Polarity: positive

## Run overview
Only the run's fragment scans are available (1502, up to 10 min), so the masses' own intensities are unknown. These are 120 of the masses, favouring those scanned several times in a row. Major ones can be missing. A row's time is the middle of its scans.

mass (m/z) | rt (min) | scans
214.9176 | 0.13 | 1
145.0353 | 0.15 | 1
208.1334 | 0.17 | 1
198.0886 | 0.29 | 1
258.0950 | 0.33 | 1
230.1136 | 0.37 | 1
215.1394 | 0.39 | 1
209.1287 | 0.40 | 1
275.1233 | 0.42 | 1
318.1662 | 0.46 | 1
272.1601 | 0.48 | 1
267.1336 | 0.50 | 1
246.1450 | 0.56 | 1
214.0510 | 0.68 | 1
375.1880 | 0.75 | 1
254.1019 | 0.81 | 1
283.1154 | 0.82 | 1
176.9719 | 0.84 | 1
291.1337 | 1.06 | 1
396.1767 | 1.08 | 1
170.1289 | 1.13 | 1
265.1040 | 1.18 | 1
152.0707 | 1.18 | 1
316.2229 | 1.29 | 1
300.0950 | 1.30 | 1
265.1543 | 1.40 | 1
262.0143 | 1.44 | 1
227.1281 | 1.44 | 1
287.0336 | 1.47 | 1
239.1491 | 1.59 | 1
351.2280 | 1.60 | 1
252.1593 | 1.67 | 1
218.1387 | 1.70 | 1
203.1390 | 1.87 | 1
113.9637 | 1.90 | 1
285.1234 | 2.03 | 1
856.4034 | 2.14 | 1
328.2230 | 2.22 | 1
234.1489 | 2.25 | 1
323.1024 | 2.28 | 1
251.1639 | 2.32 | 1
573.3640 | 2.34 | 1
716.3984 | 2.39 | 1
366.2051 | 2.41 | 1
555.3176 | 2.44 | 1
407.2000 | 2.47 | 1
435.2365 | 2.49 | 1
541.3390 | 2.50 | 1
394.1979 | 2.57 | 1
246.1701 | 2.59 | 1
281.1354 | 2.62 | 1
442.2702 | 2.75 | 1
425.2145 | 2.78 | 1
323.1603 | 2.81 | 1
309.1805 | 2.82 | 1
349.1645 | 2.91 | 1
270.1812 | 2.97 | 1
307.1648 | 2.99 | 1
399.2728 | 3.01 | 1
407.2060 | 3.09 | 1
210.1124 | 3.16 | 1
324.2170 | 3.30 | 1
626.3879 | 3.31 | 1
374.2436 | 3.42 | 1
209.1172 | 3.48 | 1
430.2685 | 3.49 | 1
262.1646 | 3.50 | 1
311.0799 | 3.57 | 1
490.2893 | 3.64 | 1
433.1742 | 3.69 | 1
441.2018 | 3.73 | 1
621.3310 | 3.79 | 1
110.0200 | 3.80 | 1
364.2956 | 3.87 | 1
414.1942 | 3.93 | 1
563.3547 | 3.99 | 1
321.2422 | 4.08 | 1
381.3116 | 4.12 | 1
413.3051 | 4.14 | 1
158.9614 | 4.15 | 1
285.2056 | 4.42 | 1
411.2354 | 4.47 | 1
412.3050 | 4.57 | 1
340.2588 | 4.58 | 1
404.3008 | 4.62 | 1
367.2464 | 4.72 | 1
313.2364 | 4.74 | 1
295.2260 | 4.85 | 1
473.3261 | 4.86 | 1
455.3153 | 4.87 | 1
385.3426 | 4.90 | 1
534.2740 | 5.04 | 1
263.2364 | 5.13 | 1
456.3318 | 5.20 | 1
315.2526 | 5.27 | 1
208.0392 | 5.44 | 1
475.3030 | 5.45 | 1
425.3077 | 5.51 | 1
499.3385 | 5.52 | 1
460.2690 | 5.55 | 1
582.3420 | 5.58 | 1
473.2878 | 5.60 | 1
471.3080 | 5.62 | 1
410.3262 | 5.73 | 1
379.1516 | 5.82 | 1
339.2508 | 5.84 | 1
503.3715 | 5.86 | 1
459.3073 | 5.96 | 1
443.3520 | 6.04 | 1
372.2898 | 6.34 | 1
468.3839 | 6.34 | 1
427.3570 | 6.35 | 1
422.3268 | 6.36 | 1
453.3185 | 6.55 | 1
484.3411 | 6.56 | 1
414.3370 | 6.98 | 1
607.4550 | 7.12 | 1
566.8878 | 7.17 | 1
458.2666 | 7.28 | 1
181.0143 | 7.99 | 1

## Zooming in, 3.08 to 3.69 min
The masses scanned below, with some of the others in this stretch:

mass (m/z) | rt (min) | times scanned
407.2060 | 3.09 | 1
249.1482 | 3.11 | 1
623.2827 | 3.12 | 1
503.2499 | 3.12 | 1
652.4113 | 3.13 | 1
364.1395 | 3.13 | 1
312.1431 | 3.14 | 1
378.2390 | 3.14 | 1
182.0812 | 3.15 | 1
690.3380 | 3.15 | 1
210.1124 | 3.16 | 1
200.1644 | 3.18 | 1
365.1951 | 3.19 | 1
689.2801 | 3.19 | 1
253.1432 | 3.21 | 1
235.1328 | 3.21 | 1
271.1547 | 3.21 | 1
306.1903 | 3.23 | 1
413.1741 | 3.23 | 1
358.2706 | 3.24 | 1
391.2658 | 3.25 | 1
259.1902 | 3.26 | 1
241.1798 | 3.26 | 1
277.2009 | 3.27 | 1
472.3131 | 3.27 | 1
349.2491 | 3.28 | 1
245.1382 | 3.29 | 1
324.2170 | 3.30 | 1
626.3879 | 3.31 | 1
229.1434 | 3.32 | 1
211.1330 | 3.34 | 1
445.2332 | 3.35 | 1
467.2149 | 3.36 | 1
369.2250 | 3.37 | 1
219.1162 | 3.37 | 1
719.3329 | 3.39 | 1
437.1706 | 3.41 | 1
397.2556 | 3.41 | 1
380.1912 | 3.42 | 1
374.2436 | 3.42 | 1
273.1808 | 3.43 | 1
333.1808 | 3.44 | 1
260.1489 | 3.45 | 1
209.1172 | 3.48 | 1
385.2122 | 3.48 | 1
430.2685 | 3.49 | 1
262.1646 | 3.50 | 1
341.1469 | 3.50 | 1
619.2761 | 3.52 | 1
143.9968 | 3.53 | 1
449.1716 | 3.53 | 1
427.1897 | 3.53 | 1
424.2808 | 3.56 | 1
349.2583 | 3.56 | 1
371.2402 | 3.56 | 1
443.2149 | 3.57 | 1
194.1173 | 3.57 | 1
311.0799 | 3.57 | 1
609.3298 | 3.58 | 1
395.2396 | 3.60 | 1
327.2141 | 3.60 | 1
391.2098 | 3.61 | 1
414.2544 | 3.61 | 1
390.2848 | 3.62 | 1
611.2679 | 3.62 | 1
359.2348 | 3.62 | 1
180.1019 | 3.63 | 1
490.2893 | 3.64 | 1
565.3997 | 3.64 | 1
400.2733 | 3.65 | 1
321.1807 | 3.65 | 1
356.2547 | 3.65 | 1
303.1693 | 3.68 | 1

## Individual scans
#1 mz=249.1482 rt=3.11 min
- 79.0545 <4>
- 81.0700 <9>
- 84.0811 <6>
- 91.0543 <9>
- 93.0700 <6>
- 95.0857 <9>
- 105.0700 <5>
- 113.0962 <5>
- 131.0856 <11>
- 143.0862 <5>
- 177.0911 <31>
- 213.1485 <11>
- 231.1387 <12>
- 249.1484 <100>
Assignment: The ion is best explained as C15H21O3+.
Assigned peaks: m/z 79.0545 C6H7+; m/z 81.0700 C6H9+; m/z 91.0543 C7H7+; m/z 93.0700 C7H9+; m/z 95.0857 C7H11+; m/z 105.0700 C8H9+; m/z 113.0962 C7H13O+; m/z 131.0856 C10H11+; m/z 143.0862 C11H11+; m/z 177.0911 C11H13O2+; m/z 231.1387 C15H19O2+; m/z 249.1484 C15H21O3+ precursor

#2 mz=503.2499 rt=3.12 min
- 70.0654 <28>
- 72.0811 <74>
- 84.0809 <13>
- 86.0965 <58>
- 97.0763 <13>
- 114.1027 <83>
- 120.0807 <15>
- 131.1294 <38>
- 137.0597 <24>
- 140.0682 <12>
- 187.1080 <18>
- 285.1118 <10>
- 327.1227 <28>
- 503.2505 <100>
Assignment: Likely formula C25H34N4O7 ([M+H]+, ion C25H35N4O7+). Estimated probability 0.94.
Assigned peaks: m/z 70.0654 C4H8N+; m/z 72.0811 C4H10N+; m/z 84.0809 C5H10N+; m/z 86.0965 C5H12N+; m/z 97.0763 C5H9N2+; m/z 114.1027 C5H12N3+; m/z 120.0807 C8H10N+; m/z 131.1294 C5H15N4+; m/z 137.0597 C8H9O2+; m/z 187.1080 C8H15N2O3+; m/z 285.1118 C17H17O4+; m/z 327.1227 C19H19O5+; m/z 503.2505 C25H35N4O7+ precursor

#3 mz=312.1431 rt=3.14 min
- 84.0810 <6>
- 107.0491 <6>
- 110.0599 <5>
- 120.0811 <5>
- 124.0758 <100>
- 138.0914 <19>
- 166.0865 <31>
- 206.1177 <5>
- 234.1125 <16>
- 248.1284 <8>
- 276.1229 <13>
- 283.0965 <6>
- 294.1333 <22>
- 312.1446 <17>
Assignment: Composition C15H22NO6+; not identified further. Estimated probability 0.99.
Assigned peaks: m/z 84.0810 C5H10N+; m/z 107.0491 C7H7O+; m/z 110.0599 C6H8NO+; m/z 120.0811 C8H10N+; m/z 124.0758 C7H10NO+; m/z 138.0914 C8H12NO+; m/z 166.0865 C9H12NO2+; m/z 206.1177 C12H16NO2+; m/z 234.1125 C13H16NO3+; m/z 248.1284 C14H18NO3+; m/z 276.1229 C15H18NO4+; m/z 294.1333 C15H20NO5+; m/z 312.1446 C15H22NO6+ precursor

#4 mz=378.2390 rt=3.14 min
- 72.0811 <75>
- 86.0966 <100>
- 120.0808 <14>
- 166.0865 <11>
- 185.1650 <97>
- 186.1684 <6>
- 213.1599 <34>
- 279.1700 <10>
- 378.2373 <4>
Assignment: Likely formula C20H31N3O4 ([M+H]+, ion C20H32N3O4+). Estimated probability 0.99.
Assigned peaks: m/z 72.0811 C4H10N+; m/z 86.0966 C5H12N+; m/z 120.0808 C8H10N+; m/z 166.0865 C9H12NO2+; m/z 185.1650 C10H21N2O+; m/z 213.1599 C11H21N2O2+; m/z 279.1700 C15H23N2O3+; m/z 378.2373 C20H32N3O4+ precursor
Structure candidates for C20H31N3O4 [M+H]+, most likely first: Ile-Val-Phe, CCC(C)C(N)C(=O)NC(C(=O)NC(Cc1ccccc1)C(=O)O)C(C)C, p=0.44; Leu-Val-Phe, CC(C)CC(N)C(=O)NC(C(=O)NC(Cc1ccccc1)C(=O)O)C(C)C, p=0.04; Val-Ile-Phe, CCC(C)C(NC(=O)C(N)C(C)C)C(=O)NC(Cc1ccccc1)C(=O)O, p=0.03; something else, p=0.49

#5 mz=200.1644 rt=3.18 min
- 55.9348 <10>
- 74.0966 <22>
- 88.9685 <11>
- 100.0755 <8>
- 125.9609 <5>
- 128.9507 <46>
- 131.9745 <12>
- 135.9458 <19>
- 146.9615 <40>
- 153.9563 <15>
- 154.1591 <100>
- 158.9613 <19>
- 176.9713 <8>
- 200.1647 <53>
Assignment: Tentative composition C11H22NO2+.

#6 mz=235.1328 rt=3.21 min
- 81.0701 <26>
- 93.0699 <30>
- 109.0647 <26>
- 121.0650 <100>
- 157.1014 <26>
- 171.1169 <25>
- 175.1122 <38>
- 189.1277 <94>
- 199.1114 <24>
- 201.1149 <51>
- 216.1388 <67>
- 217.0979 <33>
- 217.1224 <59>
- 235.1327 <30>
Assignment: Losses from the precursor: H2O to 217.1224, CH2O2 to 189.1277, C2H4O2 to 175.1122, CH2O2 + H2O to 171.1169. Fragments with one fitting formula: 171.1169 C13H15+, 157.1014 C12H13+, 121.0650 C8H9O+, 93.0699 C7H9+, 81.0701 C6H9+. Formula: undetermined. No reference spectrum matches.

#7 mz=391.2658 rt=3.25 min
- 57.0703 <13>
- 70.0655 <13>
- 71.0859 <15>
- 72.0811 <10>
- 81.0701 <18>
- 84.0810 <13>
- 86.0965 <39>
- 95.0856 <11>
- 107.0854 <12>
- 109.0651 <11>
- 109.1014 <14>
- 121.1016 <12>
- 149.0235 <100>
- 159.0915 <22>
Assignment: Fragments with one fitting formula: 159.0915 C10H11N2+, 121.1016 C9H13+, 109.1014 C8H13+, 109.0651 C7H9O+, 107.0854 C8H11+, 95.0856 C7H11+, 86.0965 C5H12N+, 84.0810 C5H10N+, 81.0701 C6H9+, 72.0811 C4H10N+, 71.0859 C5H11+, 70.0655 C4H8N+, 57.0703 C4H9+. Formula: undetermined. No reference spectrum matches.

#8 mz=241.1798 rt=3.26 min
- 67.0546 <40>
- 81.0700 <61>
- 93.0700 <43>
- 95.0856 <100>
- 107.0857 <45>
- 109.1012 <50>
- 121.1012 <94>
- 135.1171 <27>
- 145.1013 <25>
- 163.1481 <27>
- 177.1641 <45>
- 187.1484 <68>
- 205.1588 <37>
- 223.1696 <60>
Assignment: Composition C14H25O3+; not identified further. Estimated probability 1.00.
Assigned peaks: m/z 67.0546 C5H7+; m/z 81.0700 C6H9+; m/z 93.0700 C7H9+; m/z 95.0856 C7H11+; m/z 107.0857 C8H11+; m/z 109.1012 C8H13+; m/z 121.1012 C9H13+; m/z 135.1171 C10H15+; m/z 145.1013 C11H13+; m/z 163.1481 C12H19+; m/z 177.1641 C13H21+; m/z 187.1484 C14H19+; m/z 205.1588 C14H21O+; m/z 223.1696 C14H23O2+

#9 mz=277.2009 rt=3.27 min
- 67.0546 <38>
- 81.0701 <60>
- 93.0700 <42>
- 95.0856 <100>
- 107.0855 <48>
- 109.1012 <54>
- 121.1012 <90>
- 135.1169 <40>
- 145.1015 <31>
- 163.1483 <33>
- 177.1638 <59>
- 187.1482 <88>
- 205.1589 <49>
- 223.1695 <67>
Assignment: Likely formula C14H28O5 ([M+H]+, ion C14H29O5+). Estimated probability 1.00.
Assigned peaks: m/z 67.0546 C5H7+; m/z 81.0701 C6H9+; m/z 93.0700 C7H9+; m/z 95.0856 C7H11+; m/z 107.0855 C8H11+; m/z 109.1012 C8H13+; m/z 121.1012 C9H13+; m/z 135.1169 C10H15+; m/z 145.1015 C11H13+; m/z 163.1483 C12H19+; m/z 177.1638 C13H21+; m/z 187.1482 C14H19+; m/z 205.1589 C14H21O+; m/z 223.1695 C14H23O2+

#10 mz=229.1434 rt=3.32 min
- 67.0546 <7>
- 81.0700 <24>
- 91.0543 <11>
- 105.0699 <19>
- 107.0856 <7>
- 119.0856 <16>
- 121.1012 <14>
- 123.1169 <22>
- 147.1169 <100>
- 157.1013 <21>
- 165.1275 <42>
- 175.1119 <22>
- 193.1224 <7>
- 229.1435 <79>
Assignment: [M+H]+ of FA 12:2;O2, C12H20O4; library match, given at the level the spectrum supports. The places of the oxygens and of any double bond are not determined.
Assigned peaks: m/z 67.0546 C5H7+; m/z 81.0700 C6H9+; m/z 91.0543 C7H7+; m/z 105.0699 C8H9+; m/z 107.0856 C8H11+; m/z 119.0856 C9H11+; m/z 121.1012 C9H13+; m/z 123.1169 C9H15+; m/z 147.1169 C11H15+; m/z 157.1013 C12H13+; m/z 165.1275 C11H17O+; m/z 175.1119 C12H15O+; m/z 193.1224 C12H17O2+; m/z 229.1435 C12H21O4+ precursor

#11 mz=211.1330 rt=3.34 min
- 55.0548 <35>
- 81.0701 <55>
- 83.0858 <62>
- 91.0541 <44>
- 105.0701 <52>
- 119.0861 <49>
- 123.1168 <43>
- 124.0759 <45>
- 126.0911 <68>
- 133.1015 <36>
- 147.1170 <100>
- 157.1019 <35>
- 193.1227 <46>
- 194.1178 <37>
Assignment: Comes out with scan 10, and the two masses fit one molecule, C12H20O4, as [M+H]+ there and [M+H-H2O]+ here. The ion is then C12H19O3+.
Assigned peaks: m/z 55.0548 C4H7+; m/z 81.0701 C6H9+; m/z 83.0858 C6H11+; m/z 91.0541 C7H7+; m/z 105.0701 C8H9+; m/z 119.0861 C9H11+; m/z 123.1168 C9H15+; m/z 133.1015 C10H13+; m/z 147.1170 C11H15+; m/z 157.1019 C12H13+; m/z 193.1227 C12H17O2+

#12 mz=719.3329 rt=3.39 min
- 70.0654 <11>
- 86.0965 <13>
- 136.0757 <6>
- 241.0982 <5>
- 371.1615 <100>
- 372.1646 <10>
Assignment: Tentative composition C35H48N6NaO9+. This ion alone may not settle the call. Estimated probability 0.69.
Assigned peaks: m/z 70.0654 C4H8N+; m/z 86.0965 C5H12N+; m/z 136.0757 C8H10NO+

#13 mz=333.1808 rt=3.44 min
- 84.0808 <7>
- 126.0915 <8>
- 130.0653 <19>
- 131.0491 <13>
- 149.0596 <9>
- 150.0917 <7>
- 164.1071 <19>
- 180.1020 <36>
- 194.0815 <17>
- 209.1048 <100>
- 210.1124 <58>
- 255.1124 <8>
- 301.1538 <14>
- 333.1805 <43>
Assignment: Formula C18H24N2O4 ([M+H]+), rings plus double bonds: 8. No structure assigned.
Assigned peaks: m/z 84.0808 C5H10N+; m/z 126.0915 C7H12NO+; m/z 130.0653 C9H8N+; m/z 131.0491 C9H7O+; m/z 149.0596 C9H9O2+; m/z 150.0917 C9H12NO+; m/z 164.1071 C10H14NO+; m/z 180.1020 C10H14NO2+; m/z 194.0815 C10H12NO3+; m/z 209.1048 C11H15NO3+•; m/z 210.1124 C11H16NO3+; m/z 255.1124 C15H15N2O2+; m/z 301.1538 C17H21N2O3+; m/z 333.1805 C18H25N2O4+ precursor

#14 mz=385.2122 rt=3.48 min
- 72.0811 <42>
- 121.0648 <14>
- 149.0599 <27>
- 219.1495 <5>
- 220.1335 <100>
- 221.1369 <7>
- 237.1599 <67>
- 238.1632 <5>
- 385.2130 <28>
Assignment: Composition C22H29N2O4+; not identified further. Estimated probability 0.98.
Assigned peaks: m/z 72.0811 C4H10N+; m/z 121.0648 C8H9O+; m/z 149.0599 C9H9O2+; m/z 219.1495 C13H19N2O+; m/z 220.1335 C13H18NO2+; m/z 237.1599 C13H21N2O2+; m/z 385.2130 C22H29N2O4+ precursor

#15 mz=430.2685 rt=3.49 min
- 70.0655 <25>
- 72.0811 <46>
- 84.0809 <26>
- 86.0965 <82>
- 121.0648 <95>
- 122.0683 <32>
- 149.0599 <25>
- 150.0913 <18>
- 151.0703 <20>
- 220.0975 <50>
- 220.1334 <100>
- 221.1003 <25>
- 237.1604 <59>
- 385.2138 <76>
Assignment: Fragments with one fitting formula: 86.0965 C5H12N+, 84.0809 C5H10N+, 72.0811 C4H10N+, 70.0655 C4H8N+. Formula: undetermined. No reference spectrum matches.

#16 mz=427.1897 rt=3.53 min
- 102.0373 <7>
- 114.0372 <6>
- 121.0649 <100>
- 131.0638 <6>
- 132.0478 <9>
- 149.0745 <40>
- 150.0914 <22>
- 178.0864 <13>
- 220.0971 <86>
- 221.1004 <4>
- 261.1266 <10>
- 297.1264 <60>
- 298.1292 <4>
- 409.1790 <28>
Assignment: Likely formula C20H30N2O6S ([M+H]+, ion C20H31N2O6S+). Estimated probability 0.96.
Assigned peaks: m/z 102.0373 C4H8NS+; m/z 114.0372 C5H8NS+; m/z 121.0649 C8H9O+; m/z 131.0638 C5H11N2S+; m/z 132.0478 C5H10NOS+; m/z 149.0745 C5H13N2OS+; m/z 150.0914 C9H12NO+; m/z 178.0864 C10H12NO2+; m/z 220.0971 C12H14NO3+; m/z 297.1264 C14H21N2O3S+; m/z 409.1790 C20H29N2O5S+

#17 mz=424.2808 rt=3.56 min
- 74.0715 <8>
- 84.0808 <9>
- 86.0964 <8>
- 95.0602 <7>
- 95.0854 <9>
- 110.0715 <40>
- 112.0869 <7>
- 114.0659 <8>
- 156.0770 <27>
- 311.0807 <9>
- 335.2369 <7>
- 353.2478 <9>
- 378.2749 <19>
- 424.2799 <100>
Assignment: Likely formula C22H37N3O5 ([M+H]+, ion C22H38N3O5+). Estimated probability 0.91.
Assigned peaks: m/z 84.0808 C5H10N+; m/z 86.0964 C5H12N+; m/z 95.0602 C5H7N2+; m/z 95.0854 C7H11+; m/z 110.0715 C5H8N3+; m/z 112.0869 C5H10N3+; m/z 114.0659 C4H8N3O+; m/z 156.0770 C6H10N3O2+; m/z 335.2369 C22H29N3+•; m/z 353.2478 C22H31N3O+•; m/z 378.2749 C21H36N3O3+; m/z 424.2799 C22H38N3O5+ precursor
Structure candidates for C22H37N3O5 [M+H]+, most likely first: O=C(O)CCCCCCCCCCCCCCC(=O)NC(Cc1cnc[nH]1)C(=O)O (in silico), p=0.21; something else, p=0.79

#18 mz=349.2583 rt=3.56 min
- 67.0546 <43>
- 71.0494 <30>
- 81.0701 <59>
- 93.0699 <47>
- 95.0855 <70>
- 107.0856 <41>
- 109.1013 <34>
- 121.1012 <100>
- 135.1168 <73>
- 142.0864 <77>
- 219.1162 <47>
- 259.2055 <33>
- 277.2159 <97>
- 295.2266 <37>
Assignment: Likely formula C18H36O6 ([M+H]+, ion C18H37O6+). Estimated probability 0.98.
Assigned peaks: m/z 67.0546 C5H7+; m/z 71.0494 C4H7O+; m/z 81.0701 C6H9+; m/z 93.0699 C7H9+; m/z 95.0855 C7H11+; m/z 107.0856 C8H11+; m/z 109.1013 C8H13+; m/z 121.1012 C9H13+; m/z 135.1168 C10H15+; m/z 259.2055 C18H27O+; m/z 277.2159 C18H29O2+; m/z 295.2266 C18H31O3+
Structure candidates for C18H36O6 [M+H]+, most likely first: 9,10,12,13-Tetrahydroxyoctadecanoic acid, CCCCCC(O)C(O)CC(O)C(O)CCCCCCCC(=O)O, p=0.10; Tetrasclerol E, CCCC(O)C(O)CCC(O)C(O)CCCCCCCCC(=O)O, p=0.04; something else, p=0.86

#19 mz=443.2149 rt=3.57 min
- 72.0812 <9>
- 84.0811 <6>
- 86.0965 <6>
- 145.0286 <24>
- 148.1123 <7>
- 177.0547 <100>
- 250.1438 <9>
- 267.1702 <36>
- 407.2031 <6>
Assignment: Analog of Diferuloyl putrescine (COc1cc(C=CC(=O)NCCCCNC(=O)C=Cc2ccc(O)c(OC)c2)ccc1O); mass difference +2.0157, +H2. So [M+H]+ of C24H30N2O6. The link is tentative.
Assigned peaks: m/z 145.0286 C9H5O2+; m/z 177.0547 C10H9O3+; m/z 250.1438 C14H20NO3+; m/z 267.1702 C14H23N2O3+

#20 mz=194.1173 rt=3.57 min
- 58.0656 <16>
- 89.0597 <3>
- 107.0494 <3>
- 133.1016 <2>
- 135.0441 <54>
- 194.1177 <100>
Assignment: [M]+ of C11H16NO2; best candidate, uncertain: (4-carboxyphenyl)methyl-trimethylazanium, C[N+](C)(C)Cc1ccc(C(=O)O)cc1. Estimated probability 0.57.
Assigned peaks: m/z 58.0656 C3H8N+; m/z 107.0494 C7H7O+; m/z 135.0441 C8H7O2+; m/z 194.1177 C11H16NO2+ precursor
Structure candidates for C11H16NO2 [M]+, most likely first: (4-carboxyphenyl)methyl-trimethylazanium, C[N+](C)(C)Cc1ccc(C(=O)O)cc1, p=0.57; (3-carboxyphenyl)methyl-trimethylazanium, C[N+](C)(C)Cc1cccc(C(=O)O)c1, p=0.06; something else, p=0.37

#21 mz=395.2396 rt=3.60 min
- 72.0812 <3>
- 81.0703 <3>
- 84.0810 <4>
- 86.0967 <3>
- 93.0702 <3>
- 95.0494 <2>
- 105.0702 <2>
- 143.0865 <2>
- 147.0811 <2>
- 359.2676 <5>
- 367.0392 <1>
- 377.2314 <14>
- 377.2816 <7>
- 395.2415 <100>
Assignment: Fragments with one fitting formula: 143.0865 C11H11+, 105.0702 C8H9+, 95.0494 C6H7O+, 93.0702 C7H9+, 86.0967 C5H12N+, 84.0810 C5H10N+, 81.0703 C6H9+, 72.0812 C4H10N+. Formula: undetermined. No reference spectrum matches.

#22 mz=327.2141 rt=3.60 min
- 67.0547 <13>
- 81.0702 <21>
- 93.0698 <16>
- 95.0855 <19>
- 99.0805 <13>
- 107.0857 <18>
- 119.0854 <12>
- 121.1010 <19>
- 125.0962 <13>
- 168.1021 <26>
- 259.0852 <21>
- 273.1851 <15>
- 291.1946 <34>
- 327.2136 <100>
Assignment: Fragments with one fitting formula: 125.0962 C8H13O+, 121.1010 C9H13+, 119.0854 C9H11+, 107.0857 C8H11+, 99.0805 C6H11O+, 95.0855 C7H11+, 93.0698 C7H9+, 81.0702 C6H9+, 67.0547 C5H7+. Formula: undetermined. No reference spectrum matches.

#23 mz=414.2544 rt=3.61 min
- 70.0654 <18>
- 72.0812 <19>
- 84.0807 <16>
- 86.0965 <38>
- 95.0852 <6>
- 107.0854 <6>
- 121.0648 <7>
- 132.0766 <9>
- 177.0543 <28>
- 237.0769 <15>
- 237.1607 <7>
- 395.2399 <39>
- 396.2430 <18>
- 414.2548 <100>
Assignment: Tentative composition C24H33FN3O2+. Estimated probability 0.56.
Assigned peaks: m/z 70.0654 C4H8N+; m/z 72.0812 C4H10N+; m/z 84.0807 C5H10N+; m/z 86.0965 C5H12N+; m/z 95.0852 C7H11+; m/z 107.0854 C8H11+; m/z 121.0648 C8H9O+; m/z 132.0766 C4H10N3O2+; m/z 177.0543 C8H7N3O2+•; m/z 237.1607 C13H21N2O2+; m/z 414.2548 C24H33FN3O2+ precursor
Structure candidates for C24H32FN3O2 [M+H]+, most likely first: CCCN(C)CC1Oc2ncc(-c3ccc(F)cc3)cc2C(=O)N(C(C)C)CC1C (in silico), p=0.11; something else, p=0.89

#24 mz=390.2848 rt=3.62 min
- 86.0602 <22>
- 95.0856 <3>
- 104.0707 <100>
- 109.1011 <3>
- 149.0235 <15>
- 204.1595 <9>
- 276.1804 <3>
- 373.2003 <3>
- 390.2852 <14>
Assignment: Tentative composition C20H40NO6+. This scan alone may not settle the call. Estimated probability 0.75.
Assigned peaks: m/z 149.0235 C8H5O3+; m/z 204.1595 C10H22NO3+; m/z 390.2852 C20H40NO6+ precursor

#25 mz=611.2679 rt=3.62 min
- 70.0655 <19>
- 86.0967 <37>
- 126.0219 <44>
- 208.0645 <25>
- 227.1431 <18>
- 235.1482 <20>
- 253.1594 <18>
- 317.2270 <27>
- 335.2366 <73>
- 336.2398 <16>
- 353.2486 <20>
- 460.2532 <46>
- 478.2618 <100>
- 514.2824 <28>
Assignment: Likely formula C26H43NO10S2 ([M+NH4]+, ion C26H47N2O10S2+). Estimated probability 0.80.
Assigned peaks: m/z 70.0655 C4H8N+; m/z 86.0967 C5H12N+; m/z 126.0219 C2H8NO3S+; m/z 208.0645 C7H14NO4S+; m/z 227.1431 C16H19O+; m/z 514.2824 C26H44NO7S+

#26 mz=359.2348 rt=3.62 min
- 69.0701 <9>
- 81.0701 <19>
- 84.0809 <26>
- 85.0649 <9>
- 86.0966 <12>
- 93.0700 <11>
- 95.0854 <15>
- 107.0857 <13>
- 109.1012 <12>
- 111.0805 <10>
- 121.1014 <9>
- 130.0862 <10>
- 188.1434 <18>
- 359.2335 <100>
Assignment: Fragments with one fitting formula: 121.1014 C9H13+, 109.1012 C8H13+, 107.0857 C8H11+, 95.0854 C7H11+, 93.0700 C7H9+, 86.0966 C5H12N+, 85.0649 C5H9O+, 84.0809 C5H10N+, 81.0701 C6H9+, 69.0701 C5H9+. Tentative formulas, best first: C21H31N2O3+ 0.10. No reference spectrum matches.

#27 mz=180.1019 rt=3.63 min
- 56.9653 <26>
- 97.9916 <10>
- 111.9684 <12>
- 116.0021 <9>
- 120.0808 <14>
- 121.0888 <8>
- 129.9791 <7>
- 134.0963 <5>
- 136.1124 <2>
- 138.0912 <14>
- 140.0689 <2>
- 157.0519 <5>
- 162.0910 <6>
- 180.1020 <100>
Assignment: Composition C10H14NO2+; not identified further.

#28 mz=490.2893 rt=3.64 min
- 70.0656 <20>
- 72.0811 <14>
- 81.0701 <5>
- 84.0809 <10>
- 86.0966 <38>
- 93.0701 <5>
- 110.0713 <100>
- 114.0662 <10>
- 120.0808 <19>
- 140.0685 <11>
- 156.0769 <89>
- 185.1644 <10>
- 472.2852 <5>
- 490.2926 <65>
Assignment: Fragments with one fitting formula: 120.0808 C8H10N+, 114.0662 C4H8N3O+, 110.0713 C5H8N3+, 93.0701 C7H9+, 86.0966 C5H12N+, 84.0809 C5H10N+, 72.0811 C4H10N+, 70.0656 C4H8N+. Formula: undetermined. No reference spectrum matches.

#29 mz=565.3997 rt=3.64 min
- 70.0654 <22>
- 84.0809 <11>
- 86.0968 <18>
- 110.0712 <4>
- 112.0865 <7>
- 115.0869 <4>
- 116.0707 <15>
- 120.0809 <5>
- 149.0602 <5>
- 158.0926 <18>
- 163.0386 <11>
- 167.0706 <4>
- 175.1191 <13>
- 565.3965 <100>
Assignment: [M+H]+ of C30H52N4O6; a weak lead is Arg-CA, CC(CCC(=O)NC(CCCNC(=N)N)C(=O)O)C1CCC2C3C(O)CC4CC(O)CCC4(C)C3CC(O)C12C or something close to it. Estimated probability 0.62. Class: Steroids and steroid derivatives.
Assigned peaks: m/z 70.0654 C4H8N+; m/z 84.0809 C5H10N+; m/z 86.0968 C5H12N+; m/z 110.0712 C5H8N3+; m/z 112.0865 C5H10N3+; m/z 115.0869 C5H11N2O+; m/z 116.0707 C5H10NO2+; m/z 120.0809 C8H10N+; m/z 149.0602 C9H9O2+; m/z 158.0926 C6H12N3O2+; m/z 163.0386 C9H7O3+; m/z 167.0706 C9H11O3+; m/z 175.1191 C6H15N4O2+; m/z 565.3965 C30H53N4O6+ precursor

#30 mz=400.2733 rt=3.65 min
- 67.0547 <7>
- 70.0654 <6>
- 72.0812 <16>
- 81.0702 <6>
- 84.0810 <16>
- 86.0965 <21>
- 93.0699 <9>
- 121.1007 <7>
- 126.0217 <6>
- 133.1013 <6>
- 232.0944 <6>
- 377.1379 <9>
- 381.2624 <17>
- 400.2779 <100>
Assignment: Fragments with one fitting formula: 133.1013 C10H13+, 121.1007 C9H13+, 93.0699 C7H9+, 86.0965 C5H12N+, 84.0810 C5H10N+, 81.0702 C6H9+, 72.0812 C4H10N+, 70.0654 C4H8N+, 67.0547 C5H7+. Formula: undetermined. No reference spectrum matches.

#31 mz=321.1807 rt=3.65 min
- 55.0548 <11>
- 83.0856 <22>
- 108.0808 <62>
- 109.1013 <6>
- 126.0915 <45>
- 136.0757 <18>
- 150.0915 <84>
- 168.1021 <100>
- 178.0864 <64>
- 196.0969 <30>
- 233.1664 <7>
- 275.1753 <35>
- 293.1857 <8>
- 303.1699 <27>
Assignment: Likely formula C17H24N2O4 ([M+H]+, ion C17H25N2O4+). Estimated probability 0.91.
Assigned peaks: m/z 55.0548 C4H7+; m/z 83.0856 C6H11+; m/z 108.0808 C7H10N+; m/z 109.1013 C8H13+; m/z 126.0915 C7H12NO+; m/z 136.0757 C8H10NO+; m/z 150.0915 C9H12NO+; m/z 168.1021 C9H14NO2+; m/z 178.0864 C10H12NO2+; m/z 196.0969 C10H14NO3+; m/z 275.1753 C16H23N2O2+; m/z 293.1857 C16H25N2O3+; m/z 303.1699 C17H23N2O3+

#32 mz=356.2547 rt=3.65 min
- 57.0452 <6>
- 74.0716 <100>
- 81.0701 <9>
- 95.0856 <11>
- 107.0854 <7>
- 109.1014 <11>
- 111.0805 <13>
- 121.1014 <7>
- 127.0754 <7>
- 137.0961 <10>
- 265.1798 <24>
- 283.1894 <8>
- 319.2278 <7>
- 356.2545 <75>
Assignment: Likely formula C18H33N3O4 ([M+H]+, ion C18H34N3O4+). This scan alone may not settle the call. Estimated probability 0.81.
Assigned peaks: m/z 57.0452 C2H5N2+; m/z 81.0701 C6H9+; m/z 95.0856 C7H11+; m/z 107.0854 C8H11+; m/z 109.1014 C8H13+; m/z 111.0805 C7H11O+; m/z 121.1014 C9H13+; m/z 127.0754 C7H11O2+; m/z 137.0961 C9H13O+; m/z 265.1798 C16H25O3+; m/z 356.2545 C18H34N3O4+ precursor

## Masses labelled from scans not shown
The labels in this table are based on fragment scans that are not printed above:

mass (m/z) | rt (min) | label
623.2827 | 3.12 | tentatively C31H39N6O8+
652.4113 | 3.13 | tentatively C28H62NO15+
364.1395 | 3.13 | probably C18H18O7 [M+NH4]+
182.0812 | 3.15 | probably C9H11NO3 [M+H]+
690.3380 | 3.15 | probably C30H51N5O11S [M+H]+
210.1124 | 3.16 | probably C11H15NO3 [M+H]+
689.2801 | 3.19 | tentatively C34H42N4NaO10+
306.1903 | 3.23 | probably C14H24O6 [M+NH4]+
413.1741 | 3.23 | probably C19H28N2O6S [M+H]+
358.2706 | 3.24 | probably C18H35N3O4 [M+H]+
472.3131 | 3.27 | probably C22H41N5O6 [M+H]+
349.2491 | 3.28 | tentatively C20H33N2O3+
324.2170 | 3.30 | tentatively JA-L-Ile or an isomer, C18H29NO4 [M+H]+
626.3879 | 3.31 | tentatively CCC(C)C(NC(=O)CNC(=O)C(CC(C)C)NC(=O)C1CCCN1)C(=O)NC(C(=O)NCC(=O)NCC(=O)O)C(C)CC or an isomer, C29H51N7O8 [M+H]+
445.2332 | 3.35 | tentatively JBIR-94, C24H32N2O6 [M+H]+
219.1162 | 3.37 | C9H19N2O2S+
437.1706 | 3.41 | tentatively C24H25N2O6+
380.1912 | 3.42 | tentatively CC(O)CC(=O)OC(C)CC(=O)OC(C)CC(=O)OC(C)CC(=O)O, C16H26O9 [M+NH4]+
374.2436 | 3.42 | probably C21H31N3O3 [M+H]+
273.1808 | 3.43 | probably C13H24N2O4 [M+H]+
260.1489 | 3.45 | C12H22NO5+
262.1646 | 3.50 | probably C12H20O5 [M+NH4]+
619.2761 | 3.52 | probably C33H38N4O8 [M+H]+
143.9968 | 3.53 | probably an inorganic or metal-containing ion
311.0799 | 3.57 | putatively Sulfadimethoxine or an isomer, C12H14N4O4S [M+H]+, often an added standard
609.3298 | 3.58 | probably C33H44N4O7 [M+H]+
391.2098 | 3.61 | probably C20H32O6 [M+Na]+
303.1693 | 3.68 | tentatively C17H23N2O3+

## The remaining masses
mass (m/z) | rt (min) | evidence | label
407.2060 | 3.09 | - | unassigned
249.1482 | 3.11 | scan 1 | C15H21O3+
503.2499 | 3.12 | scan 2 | probably C25H34N4O7 [M+H]+
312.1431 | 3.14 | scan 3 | C15H22NO6+
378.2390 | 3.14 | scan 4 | probably C20H31N3O4 [M+H]+
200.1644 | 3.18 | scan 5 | tentatively C11H22NO2+
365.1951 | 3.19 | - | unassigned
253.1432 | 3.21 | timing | probably [M+H-2H2O]+ of the molecule that gives 306.1903 (C14H24O6)
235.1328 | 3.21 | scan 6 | unassigned
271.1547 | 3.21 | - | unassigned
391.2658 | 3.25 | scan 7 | unassigned
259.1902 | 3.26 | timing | probably [M+H-H2O]+ of the molecule that gives 277.2009 (C14H28O5)
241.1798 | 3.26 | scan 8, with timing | probably [M+H-2H2O]+ of the molecule that gives 277.2009 (C14H28O5)
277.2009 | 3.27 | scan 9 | probably C14H28O5 [M+H]+
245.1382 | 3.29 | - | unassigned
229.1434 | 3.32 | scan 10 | putatively FA 12:2;O2, C12H20O4 [M+H]+
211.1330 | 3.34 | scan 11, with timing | probably [M+H-H2O]+ of the molecule that gives 229.1434 (putatively FA 12:2;O2)
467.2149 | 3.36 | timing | probably [M+Na]+ of the molecule that gives 445.2332 (tentatively JBIR-94)
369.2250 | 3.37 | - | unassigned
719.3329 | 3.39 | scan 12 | tentatively C35H48N6NaO9+
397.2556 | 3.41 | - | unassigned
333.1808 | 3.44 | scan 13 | probably C18H24N2O4 [M+H]+
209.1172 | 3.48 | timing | probably [M+H-2H2O]+ of the molecule that gives 262.1646 (C12H20O5)
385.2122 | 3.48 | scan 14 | C22H29N2O4+
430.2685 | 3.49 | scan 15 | unassigned
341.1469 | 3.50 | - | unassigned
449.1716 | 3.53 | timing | probably [M+Na]+ of the molecule that gives 427.1897 (C20H30N2O6S)
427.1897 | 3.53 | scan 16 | probably C20H30N2O6S [M+H]+
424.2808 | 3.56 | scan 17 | probably C22H37N3O5 [M+H]+
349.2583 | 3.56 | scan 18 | probably C18H36O6 [M+H]+
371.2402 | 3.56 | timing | probably [M+Na]+ of the molecule that gives 349.2583 (C18H36O6)
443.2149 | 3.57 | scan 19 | probably C24H30N2O6 [M+H]+
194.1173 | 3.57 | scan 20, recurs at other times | tentatively (4-carboxyphenyl)methyl-trimethylazanium, C11H16NO2 [M]+, usually a lab contaminant (perhaps background, or a peak's tail)
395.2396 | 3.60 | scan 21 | unassigned
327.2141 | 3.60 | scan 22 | unassigned
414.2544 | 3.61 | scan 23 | tentatively C24H33FN3O2+
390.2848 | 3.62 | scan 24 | tentatively C20H40NO6+
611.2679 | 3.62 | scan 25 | probably C26H43NO10S2 [M+NH4]+
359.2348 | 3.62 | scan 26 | unassigned
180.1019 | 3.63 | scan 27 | probably C10H14NO2+
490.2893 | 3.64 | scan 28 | unassigned
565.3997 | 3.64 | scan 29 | tentatively Arg-CA or an isomer, C30H52N4O6 [M+H]+
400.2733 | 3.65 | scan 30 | unassigned
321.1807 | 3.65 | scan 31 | probably C17H24N2O4 [M+H]+
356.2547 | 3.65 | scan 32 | probably C18H33N3O4 [M+H]+

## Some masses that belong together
- At 3.23 min, 2 masses probably come from one molecule, C14H24O6: 306.1903 [M+NH4]+ and 253.1432 [M+H-2H2O]+.
- At 3.27 min, 3 masses probably come from one molecule, C14H28O5: 277.2009 [M+H]+, 259.1902 [M+H-H2O]+ and 241.1798 [M+H-2H2O]+.
- At 3.32 min, 2 masses probably come from one molecule, putatively FA 12:2;O2 (C12H20O4): 229.1434 [M+H]+ and 211.1330 [M+H-H2O]+.
- At 3.35 min, 2 masses probably come from one molecule, tentatively JBIR-94 (C24H32N2O6): 445.2332 [M+H]+ and 467.2149 [M+Na]+.
- At 3.50 min, 2 masses probably come from one molecule, C12H20O5: 262.1646 [M+NH4]+ and 209.1172 [M+H-2H2O]+.
- At 3.53 min, 2 masses probably come from one molecule, C20H30N2O6S: 427.1897 [M+H]+ and 449.1716 [M+Na]+.
- At 3.56 min, 2 masses probably come from one molecule, C18H36O6: 349.2583 [M+H]+ and 371.2402 [M+Na]+.